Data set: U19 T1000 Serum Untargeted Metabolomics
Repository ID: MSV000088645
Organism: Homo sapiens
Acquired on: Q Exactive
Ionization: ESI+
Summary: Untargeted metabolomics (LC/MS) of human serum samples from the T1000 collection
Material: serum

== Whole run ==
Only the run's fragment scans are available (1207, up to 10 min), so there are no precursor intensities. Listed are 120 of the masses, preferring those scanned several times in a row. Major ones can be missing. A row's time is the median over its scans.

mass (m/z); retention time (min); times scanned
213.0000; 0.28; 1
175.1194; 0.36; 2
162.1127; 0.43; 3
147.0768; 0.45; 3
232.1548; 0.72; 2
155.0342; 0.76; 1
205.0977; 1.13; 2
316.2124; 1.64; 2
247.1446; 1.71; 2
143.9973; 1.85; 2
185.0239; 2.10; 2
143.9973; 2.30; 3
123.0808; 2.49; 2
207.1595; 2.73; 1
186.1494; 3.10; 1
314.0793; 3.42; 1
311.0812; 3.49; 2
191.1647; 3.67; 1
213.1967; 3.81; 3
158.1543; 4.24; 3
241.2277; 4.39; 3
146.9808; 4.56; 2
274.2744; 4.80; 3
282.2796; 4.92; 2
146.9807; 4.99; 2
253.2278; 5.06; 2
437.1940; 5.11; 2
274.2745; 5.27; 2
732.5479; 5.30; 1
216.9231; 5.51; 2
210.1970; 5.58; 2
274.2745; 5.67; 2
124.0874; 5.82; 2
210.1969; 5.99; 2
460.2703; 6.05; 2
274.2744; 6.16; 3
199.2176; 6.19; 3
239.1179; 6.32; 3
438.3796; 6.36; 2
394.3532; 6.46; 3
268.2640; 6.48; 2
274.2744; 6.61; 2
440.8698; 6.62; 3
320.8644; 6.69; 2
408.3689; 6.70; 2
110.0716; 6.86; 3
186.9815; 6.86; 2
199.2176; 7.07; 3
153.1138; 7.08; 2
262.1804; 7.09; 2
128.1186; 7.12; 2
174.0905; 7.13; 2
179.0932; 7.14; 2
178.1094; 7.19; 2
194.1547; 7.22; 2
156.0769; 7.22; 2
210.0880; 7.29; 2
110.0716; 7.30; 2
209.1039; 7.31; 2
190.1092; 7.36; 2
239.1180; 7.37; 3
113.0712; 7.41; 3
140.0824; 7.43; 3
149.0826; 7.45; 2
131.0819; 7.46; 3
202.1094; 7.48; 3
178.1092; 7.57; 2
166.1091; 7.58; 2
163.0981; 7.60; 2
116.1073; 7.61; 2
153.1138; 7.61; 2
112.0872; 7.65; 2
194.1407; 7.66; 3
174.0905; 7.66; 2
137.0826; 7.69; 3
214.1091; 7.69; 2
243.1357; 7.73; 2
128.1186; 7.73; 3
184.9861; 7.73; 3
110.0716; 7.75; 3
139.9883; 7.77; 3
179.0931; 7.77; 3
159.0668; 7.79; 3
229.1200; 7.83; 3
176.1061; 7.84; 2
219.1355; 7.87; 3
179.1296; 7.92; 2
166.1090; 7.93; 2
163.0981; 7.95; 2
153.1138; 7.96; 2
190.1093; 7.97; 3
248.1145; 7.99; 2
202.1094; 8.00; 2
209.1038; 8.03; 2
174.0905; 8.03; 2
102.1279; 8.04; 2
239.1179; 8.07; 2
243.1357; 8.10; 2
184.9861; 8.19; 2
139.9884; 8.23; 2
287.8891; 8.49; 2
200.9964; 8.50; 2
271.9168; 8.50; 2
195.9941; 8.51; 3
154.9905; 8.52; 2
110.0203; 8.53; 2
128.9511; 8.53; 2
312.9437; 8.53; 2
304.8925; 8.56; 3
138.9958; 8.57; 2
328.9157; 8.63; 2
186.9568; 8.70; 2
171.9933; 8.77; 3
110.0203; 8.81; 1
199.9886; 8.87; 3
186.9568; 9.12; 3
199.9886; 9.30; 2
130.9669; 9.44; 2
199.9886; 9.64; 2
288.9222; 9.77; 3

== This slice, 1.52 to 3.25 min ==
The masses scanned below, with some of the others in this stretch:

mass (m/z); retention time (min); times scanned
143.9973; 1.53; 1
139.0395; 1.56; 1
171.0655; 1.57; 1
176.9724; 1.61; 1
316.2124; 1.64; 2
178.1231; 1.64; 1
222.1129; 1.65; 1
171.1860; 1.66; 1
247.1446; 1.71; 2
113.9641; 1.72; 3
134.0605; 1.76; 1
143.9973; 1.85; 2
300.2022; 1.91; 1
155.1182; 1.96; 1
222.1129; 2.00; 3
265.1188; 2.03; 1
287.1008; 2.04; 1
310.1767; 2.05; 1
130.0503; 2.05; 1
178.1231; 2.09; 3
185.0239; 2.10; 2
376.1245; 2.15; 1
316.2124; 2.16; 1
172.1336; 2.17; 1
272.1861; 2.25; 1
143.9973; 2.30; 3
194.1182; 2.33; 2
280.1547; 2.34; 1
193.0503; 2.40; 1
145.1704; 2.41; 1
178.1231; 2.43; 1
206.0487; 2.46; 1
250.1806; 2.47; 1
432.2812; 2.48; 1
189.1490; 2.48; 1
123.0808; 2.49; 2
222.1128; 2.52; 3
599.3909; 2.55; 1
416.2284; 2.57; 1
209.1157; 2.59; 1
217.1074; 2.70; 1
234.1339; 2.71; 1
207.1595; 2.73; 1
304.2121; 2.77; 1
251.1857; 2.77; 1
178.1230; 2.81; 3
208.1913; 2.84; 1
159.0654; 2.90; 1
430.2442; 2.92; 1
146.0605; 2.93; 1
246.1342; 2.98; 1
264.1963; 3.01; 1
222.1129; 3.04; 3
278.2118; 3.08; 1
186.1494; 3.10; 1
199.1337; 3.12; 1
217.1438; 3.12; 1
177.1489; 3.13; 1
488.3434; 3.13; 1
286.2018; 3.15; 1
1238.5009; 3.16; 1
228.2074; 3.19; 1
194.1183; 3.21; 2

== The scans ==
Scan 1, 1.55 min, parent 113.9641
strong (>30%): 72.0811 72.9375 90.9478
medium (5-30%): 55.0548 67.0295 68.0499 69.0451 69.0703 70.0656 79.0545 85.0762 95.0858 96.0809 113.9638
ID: Probably not a sample metabolite as such: iron adduct ion, FeC2H4NO+. A better scan would help confirm this.

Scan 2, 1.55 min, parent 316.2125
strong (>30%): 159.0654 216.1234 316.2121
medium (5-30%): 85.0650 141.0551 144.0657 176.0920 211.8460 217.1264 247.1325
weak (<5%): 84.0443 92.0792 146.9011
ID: Peaks explained: 216.1234 C10H18NO4+, 176.0920 C7H14NO4+, 159.0654 C7H11O4+, 85.0650 C5H9O+. [M+H]+ of C16H29NO5; best candidate, uncertain: COC(=O)CCC(=O)OCCN1C(C)(C)CC(O)CC1(C)C.
Possible structures for C16H29NO5 [M+H]+ (probability): COC(=O)CCC(=O)OCCN1C(C)(C)CC(O)CC1(C)C, p=0.62 | C=C(CC(=O)OC)OOCCN1C(C)(C)CC(O)CC1(C)C, p=0.06 | COC(=O)CCC(=O)OCCN1C(C)(C)CCC(O)C1(C)C, p=0.03 | none of these, p=0.29

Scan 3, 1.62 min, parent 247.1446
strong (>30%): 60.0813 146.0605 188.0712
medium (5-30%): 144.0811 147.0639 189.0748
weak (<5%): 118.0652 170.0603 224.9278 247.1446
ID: Losses: C3H9N (trimethylamine) to 188.0712. Characteristic ions: 60.0813 protonated trimethylamine. C14H18N2O2, seen as [M+H]+. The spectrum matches Hypaphorine, C[N+](C)(C)C(Cc1c[nH]c2ccccc12)C(=O)[O-] (MSI level 2). Class: Organic acids and derivatives / Carboxylic acids and derivatives.

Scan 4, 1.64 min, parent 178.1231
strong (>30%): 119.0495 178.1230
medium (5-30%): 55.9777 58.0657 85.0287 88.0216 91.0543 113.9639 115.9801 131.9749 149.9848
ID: Fragment formulas: 119.0495 C8H7O+, 91.0543 C7H7+, 58.0657 C3H8N+. The ion is C11H16NO+.
Possible structures for C11H16NO [M]+ (probability): trimethyl(phenacyl)azanium, C[N+](C)(C)CC(=O)c1ccccc1, p=0.19 | (2-formylphenyl)methyl-trimethylazanium, C[N+](C)(C)Cc1ccccc1C=O, p=0.16 | (3-formylphenyl)methyl-trimethylazanium, C[N+](C)(C)Cc1cccc(C=O)c1, p=0.13 | (4-formylphenyl)methyl-trimethylazanium, C[N+](C)(C)Cc1ccc(C=O)cc1, p=0.04 | none of these, p=0.48

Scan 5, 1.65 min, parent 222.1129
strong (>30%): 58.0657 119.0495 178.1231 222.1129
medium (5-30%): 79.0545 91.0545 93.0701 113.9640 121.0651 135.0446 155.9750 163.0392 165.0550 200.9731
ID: The ion is C12H16NO3+.

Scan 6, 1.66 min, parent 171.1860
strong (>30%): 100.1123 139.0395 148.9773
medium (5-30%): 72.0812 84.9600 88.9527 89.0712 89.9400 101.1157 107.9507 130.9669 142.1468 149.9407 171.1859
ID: Assigned product ions: 100.1123 C6H14N+, 72.0812 C4H10N+. C10H23N2+; most likely C10H22N2 as [M+H]+. No structure assigned. Some main peaks are unassigned, so the spectrum may be mixed.

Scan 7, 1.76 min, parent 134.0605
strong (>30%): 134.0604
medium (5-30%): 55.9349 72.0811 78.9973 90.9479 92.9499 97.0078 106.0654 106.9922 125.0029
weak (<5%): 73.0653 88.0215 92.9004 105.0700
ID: Precursor loses CO to 106.0654. The ion is C8H8NO+.

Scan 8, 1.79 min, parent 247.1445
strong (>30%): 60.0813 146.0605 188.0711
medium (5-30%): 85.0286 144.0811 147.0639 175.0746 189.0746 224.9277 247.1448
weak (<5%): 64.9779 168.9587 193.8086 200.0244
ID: The precursor loses C3H9N (trimethylamine) to 188.0711. Marker ions: 60.0813 protonated trimethylamine. Hypaphorine, C14H18N2O2, [M+H]+, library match (level 2). SMILES C[N+](C)(C)C(Cc1c[nH]c2ccccc12)C(=O)[O-]. Belongs to Organic acids and derivatives / Carboxylic acids and derivatives.

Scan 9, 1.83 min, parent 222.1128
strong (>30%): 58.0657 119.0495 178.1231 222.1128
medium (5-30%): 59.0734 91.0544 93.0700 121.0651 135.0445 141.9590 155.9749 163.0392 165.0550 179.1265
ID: Fragments: 119.0495 C8H7O+, 58.0657 C3H8N+. The ion is C12H16NO3+.

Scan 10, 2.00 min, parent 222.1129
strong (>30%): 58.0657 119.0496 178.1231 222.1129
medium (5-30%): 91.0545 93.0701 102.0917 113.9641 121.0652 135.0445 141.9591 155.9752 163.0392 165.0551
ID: Fragment formulas: 178.1231 C11H16NO+, 58.0657 C3H8N+. The ion is C12H16NO3+.

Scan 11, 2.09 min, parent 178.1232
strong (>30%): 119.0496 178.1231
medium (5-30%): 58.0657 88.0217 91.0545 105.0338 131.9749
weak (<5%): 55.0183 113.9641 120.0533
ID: Peaks explained: 119.0496 C8H7O+, 105.0338 C7H5O+, 91.0545 C7H7+, 58.0657 C3H8N+. The ion is C11H16NO+.
Possible structures for C11H16NO [M]+ (probability): (3-formylphenyl)methyl-trimethylazanium, C[N+](C)(C)Cc1cccc(C=O)c1, p=0.34 | (2-formylphenyl)methyl-trimethylazanium, C[N+](C)(C)Cc1ccccc1C=O, p=0.27 | trimethyl(phenacyl)azanium, C[N+](C)(C)CC(=O)c1ccccc1, p=0.16 | (4-formylphenyl)methyl-trimethylazanium, C[N+](C)(C)Cc1ccc(C=O)cc1, p=0.04 | none of these, p=0.19

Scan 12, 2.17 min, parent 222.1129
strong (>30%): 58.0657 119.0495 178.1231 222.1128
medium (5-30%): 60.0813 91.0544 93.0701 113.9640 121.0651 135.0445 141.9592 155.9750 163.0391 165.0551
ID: Fragment formulas: 178.1231 C11H16NO+, 165.0551 C9H9O3+, 119.0495 C8H7O+, 58.0657 C3H8N+. The ion is C12H16NO3+.

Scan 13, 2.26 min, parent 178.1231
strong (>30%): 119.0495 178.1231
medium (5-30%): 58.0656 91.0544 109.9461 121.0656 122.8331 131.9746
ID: Assigned ions: 121.0656 C8H9O+, 119.0495 C8H7O+, 91.0544 C7H7+, 58.0656 C3H8N+. The ion is C11H16NO+.
Possible structures for C11H16NO [M]+ (probability): (3-formylphenyl)methyl-trimethylazanium, C[N+](C)(C)Cc1cccc(C=O)c1, p=0.34 | (2-formylphenyl)methyl-trimethylazanium, C[N+](C)(C)Cc1ccccc1C=O, p=0.27 | trimethyl(phenacyl)azanium, C[N+](C)(C)CC(=O)c1ccccc1, p=0.16 | (4-formylphenyl)methyl-trimethylazanium, C[N+](C)(C)Cc1ccc(C=O)cc1, p=0.04 | none of these, p=0.19

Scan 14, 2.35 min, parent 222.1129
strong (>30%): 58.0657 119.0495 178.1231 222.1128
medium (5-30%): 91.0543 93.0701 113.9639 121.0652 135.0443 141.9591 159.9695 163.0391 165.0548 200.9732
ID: Fragments: 178.1231 C11H16NO+, 119.0495 C8H7O+, 58.0657 C3H8N+. The ion is C12H16NO3+.

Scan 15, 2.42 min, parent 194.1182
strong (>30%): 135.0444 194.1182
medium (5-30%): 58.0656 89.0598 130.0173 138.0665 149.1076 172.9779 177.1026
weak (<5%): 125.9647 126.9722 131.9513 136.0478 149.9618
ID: Peaks explained: 135.0444 C8H7O2+, 58.0656 C3H8N+. C11H16NO2+; most likely C11H15NO2 as [M+H]+. No structure assigned.
Possible structures for C11H15NO2 [M+H]+ (probability): Butyl 4-aminobenzoate, CCCCOC(=O)c1ccc(N)cc1, p=0.19 | CNC(C)Cc1cccc(C(=O)O)c1 (in silico), p=0.03 | none of these, p=0.78

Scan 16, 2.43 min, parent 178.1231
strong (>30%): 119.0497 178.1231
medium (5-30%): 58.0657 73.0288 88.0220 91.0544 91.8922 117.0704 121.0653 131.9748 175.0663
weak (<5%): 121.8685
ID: Assigned product ions: 119.0497 C8H7O+, 117.0704 C9H9+, 91.0544 C7H7+, 58.0657 C3H8N+. The ion is C11H16NO+.
Possible structures for C11H16NO [M]+ (probability): (2-formylphenyl)methyl-trimethylazanium, C[N+](C)(C)Cc1ccccc1C=O, p=0.19 | [(E)-2-(4-hydroxyphenyl)ethenyl]-trimethylazanium, C[N+](C)(C)C=Cc1ccc(O)cc1, p=0.09 | (3-formylphenyl)methyl-trimethylazanium, C[N+](C)(C)Cc1cccc(C=O)c1, p=0.05 | trimethyl(phenacyl)azanium, C[N+](C)(C)CC(=O)c1ccccc1, p=0.04 | none of these, p=0.63

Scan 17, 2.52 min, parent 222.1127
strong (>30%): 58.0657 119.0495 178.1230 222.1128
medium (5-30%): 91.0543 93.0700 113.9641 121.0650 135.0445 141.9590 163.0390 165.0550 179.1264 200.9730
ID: Fragment formulas: 119.0495 C8H7O+, 58.0657 C3H8N+. The ion is C12H16NO3+.

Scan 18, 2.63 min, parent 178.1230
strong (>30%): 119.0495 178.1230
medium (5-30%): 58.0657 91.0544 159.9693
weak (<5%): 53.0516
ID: Fragment formulas: 119.0495 C8H7O+, 91.0544 C7H7+, 58.0657 C3H8N+. The ion is C11H16NO+.
Possible structures for C11H16NO [M]+ (probability): (3-formylphenyl)methyl-trimethylazanium, C[N+](C)(C)Cc1cccc(C=O)c1, p=0.34 | (2-formylphenyl)methyl-trimethylazanium, C[N+](C)(C)Cc1ccccc1C=O, p=0.27 | trimethyl(phenacyl)azanium, C[N+](C)(C)CC(=O)c1ccccc1, p=0.16 | (4-formylphenyl)methyl-trimethylazanium, C[N+](C)(C)Cc1ccc(C=O)cc1, p=0.04 | none of these, p=0.19

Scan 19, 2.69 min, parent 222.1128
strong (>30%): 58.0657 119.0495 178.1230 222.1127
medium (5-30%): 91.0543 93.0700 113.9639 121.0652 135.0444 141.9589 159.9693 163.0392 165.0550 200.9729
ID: Assigned product ions: 178.1230 C11H16NO+, 119.0495 C8H7O+, 58.0657 C3H8N+. The ion is C12H16NO3+.

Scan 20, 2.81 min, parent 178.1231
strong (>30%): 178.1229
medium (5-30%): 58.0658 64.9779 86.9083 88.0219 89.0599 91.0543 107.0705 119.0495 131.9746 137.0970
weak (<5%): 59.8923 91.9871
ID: Assigned ions: 137.0970 C9H13O+, 119.0495 C8H7O+, 91.0543 C7H7+, 58.0658 C3H8N+. The ion is C11H16NO+.
Possible structures for C11H16NO [M]+ (probability): trimethyl(phenacyl)azanium, C[N+](C)(C)CC(=O)c1ccccc1, p=0.26 | (2-formylphenyl)methyl-trimethylazanium, C[N+](C)(C)Cc1ccccc1C=O, p=0.26 | (3-formylphenyl)methyl-trimethylazanium, C[N+](C)(C)Cc1cccc(C=O)c1, p=0.10 | (4-formylphenyl)methyl-trimethylazanium, C[N+](C)(C)Cc1ccc(C=O)cc1, p=0.06 | none of these, p=0.32

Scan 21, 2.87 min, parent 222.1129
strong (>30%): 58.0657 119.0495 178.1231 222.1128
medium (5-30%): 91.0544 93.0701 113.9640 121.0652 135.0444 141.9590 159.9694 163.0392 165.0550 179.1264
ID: Fragments: 178.1231 C11H16NO+, 165.0550 C9H9O3+, 119.0495 C8H7O+, 93.0701 C7H9+, 91.0544 C7H7+, 58.0657 C3H8N+. The ion is C12H16NO3+.

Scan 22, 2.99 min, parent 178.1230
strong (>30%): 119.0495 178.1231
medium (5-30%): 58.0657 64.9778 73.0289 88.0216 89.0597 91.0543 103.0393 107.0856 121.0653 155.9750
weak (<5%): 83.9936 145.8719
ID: Fragment formulas: 119.0495 C8H7O+, 107.0856 C8H11+, 91.0543 C7H7+, 58.0657 C3H8N+. The ion is C11H16NO+.
Possible structures for C11H16NO [M]+ (probability): trimethyl(phenacyl)azanium, C[N+](C)(C)CC(=O)c1ccccc1, p=0.26 | (2-formylphenyl)methyl-trimethylazanium, C[N+](C)(C)Cc1ccccc1C=O, p=0.20 | (3-formylphenyl)methyl-trimethylazanium, C[N+](C)(C)Cc1cccc(C=O)c1, p=0.13 | [(E)-2-(4-hydroxyphenyl)ethenyl]-trimethylazanium, C[N+](C)(C)C=Cc1ccc(O)cc1, p=0.12 | (4-formylphenyl)methyl-trimethylazanium, C[N+](C)(C)Cc1ccc(C=O)cc1, p=0.05 | none of these, p=0.24

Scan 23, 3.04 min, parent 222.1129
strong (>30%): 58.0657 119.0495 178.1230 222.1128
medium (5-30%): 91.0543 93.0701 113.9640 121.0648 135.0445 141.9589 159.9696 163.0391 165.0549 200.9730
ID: Assigned product ions: 178.1230 C11H16NO+, 165.0549 C9H9O3+, 119.0495 C8H7O+, 93.0701 C7H9+, 91.0543 C7H7+, 58.0657 C3H8N+. The ion is C12H16NO3+.

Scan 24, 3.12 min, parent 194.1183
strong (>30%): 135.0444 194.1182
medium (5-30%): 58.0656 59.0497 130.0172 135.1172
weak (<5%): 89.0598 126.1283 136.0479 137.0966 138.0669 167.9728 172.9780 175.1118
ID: Peaks explained: 135.1172 C10H15+, 135.0444 C8H7O2+. The ion is C11H16NO2+.
Possible structures (probability): (3-carboxyphenyl)methyl-trimethylazanium, C[N+](C)(C)Cc1cccc(C(=O)O)c1 as [M]+, p=0.22 | (4-carboxyphenyl)methyl-trimethylazanium, C[N+](C)(C)Cc1ccc(C(=O)O)cc1 as [M]+, p=0.17 | 1,3-Benzodioxolylbutanamine, CCC(N)Cc1ccc2c(c1)OCO2 as [M+H]+, p=0.11 | C[N+](C)(C)CC(=O)c1ccc(O)cc1 as [M]+ (in silico), p=0.03 | none of these, p=0.47

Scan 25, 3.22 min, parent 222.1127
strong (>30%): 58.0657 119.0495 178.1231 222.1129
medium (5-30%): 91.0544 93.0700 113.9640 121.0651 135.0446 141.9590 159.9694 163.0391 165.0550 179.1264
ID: Assigned ions: 119.0495 C8H7O+, 58.0657 C3H8N+. The ion is C12H16NO3+.

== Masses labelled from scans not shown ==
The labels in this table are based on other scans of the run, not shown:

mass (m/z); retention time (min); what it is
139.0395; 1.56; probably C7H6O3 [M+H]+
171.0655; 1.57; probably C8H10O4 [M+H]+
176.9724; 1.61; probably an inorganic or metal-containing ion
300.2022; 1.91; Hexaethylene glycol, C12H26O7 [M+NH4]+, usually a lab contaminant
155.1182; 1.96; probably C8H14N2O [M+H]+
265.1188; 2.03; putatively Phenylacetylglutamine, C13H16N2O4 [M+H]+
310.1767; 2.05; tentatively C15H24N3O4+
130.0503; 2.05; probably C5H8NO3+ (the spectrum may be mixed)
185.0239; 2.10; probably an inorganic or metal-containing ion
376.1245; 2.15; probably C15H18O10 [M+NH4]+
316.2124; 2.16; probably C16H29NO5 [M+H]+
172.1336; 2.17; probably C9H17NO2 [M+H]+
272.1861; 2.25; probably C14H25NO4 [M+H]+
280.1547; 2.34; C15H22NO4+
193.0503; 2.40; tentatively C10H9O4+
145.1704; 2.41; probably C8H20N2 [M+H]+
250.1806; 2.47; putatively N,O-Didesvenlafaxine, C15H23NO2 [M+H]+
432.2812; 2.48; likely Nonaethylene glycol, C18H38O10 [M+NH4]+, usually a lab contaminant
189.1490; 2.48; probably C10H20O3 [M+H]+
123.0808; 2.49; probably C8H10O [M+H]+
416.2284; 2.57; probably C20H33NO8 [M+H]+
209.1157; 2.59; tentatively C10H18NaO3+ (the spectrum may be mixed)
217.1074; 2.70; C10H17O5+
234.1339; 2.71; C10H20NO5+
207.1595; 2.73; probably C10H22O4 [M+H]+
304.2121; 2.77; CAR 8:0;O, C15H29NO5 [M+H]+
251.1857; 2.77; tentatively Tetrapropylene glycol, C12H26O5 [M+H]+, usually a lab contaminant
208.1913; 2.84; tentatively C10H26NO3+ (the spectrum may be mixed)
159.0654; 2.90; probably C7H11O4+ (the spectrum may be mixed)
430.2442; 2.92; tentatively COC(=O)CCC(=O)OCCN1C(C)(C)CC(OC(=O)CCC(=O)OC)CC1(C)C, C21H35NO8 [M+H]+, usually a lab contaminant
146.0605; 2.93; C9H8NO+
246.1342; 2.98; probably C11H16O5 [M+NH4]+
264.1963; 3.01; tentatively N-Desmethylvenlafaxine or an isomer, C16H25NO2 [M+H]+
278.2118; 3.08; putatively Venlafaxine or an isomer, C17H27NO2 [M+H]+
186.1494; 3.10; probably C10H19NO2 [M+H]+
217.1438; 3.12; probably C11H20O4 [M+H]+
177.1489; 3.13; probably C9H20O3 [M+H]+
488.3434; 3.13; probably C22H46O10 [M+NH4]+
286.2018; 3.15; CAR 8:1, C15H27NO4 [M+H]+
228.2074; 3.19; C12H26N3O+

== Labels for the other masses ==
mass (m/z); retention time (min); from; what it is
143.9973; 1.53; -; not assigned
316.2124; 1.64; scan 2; tentatively COC(=O)CCC(=O)OCCN1C(C)(C)CC(O)CC1(C)C, C16H29NO5 [M+H]+, usually a lab contaminant
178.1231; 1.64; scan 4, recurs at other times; C11H16NO+ (perhaps background, or a peak's tail)
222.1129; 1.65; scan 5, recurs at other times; C12H16NO3+ (perhaps background, or a peak's tail)
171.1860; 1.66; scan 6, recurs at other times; probably C10H22N2 [M+H]+ (the spectrum may be mixed) (perhaps background, or a peak's tail)
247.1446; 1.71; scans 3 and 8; putatively Hypaphorine, C14H18N2O2 [M+H]+
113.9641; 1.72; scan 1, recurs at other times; probably an iron adduct ion (perhaps background, or a peak's tail)
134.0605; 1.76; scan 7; probably C8H8NO+
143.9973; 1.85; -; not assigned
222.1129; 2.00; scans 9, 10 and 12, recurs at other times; C12H16NO3+ (perhaps background, or a peak's tail)
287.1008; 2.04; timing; probably [M+Na]+ of the molecule that gives 265.1188 (putatively Phenylacetylglutamine)
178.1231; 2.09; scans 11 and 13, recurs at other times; C11H16NO+ (perhaps background, or a peak's tail)
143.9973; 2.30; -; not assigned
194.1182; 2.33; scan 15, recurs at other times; probably C11H15NO2 [M+H]+ (perhaps background, or a peak's tail)
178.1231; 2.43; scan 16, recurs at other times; C11H16NO+ (perhaps background, or a peak's tail)
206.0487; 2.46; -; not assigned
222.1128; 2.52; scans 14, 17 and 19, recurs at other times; C12H16NO3+ (perhaps background, or a peak's tail)
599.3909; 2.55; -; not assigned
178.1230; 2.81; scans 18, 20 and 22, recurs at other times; C11H16NO+ (perhaps background, or a peak's tail)
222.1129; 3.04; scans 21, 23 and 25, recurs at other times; C12H16NO3+ (perhaps background, or a peak's tail)
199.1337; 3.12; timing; probably [M+H-H2O]+ of the molecule that gives 217.1438 (C11H20O4)
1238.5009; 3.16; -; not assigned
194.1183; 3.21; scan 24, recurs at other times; C11H16NO2+ (perhaps background, or a peak's tail)

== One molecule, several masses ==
- At 2.03 min, 2 masses probably come from one molecule, putatively Phenylacetylglutamine (C13H16N2O4): 265.1188 [M+H]+ and 287.1008 [M+Na]+.
- At 3.12 min, 2 masses probably come from one molecule, C11H20O4: 217.1438 [M+H]+ and 199.1337 [M+H-H2O]+.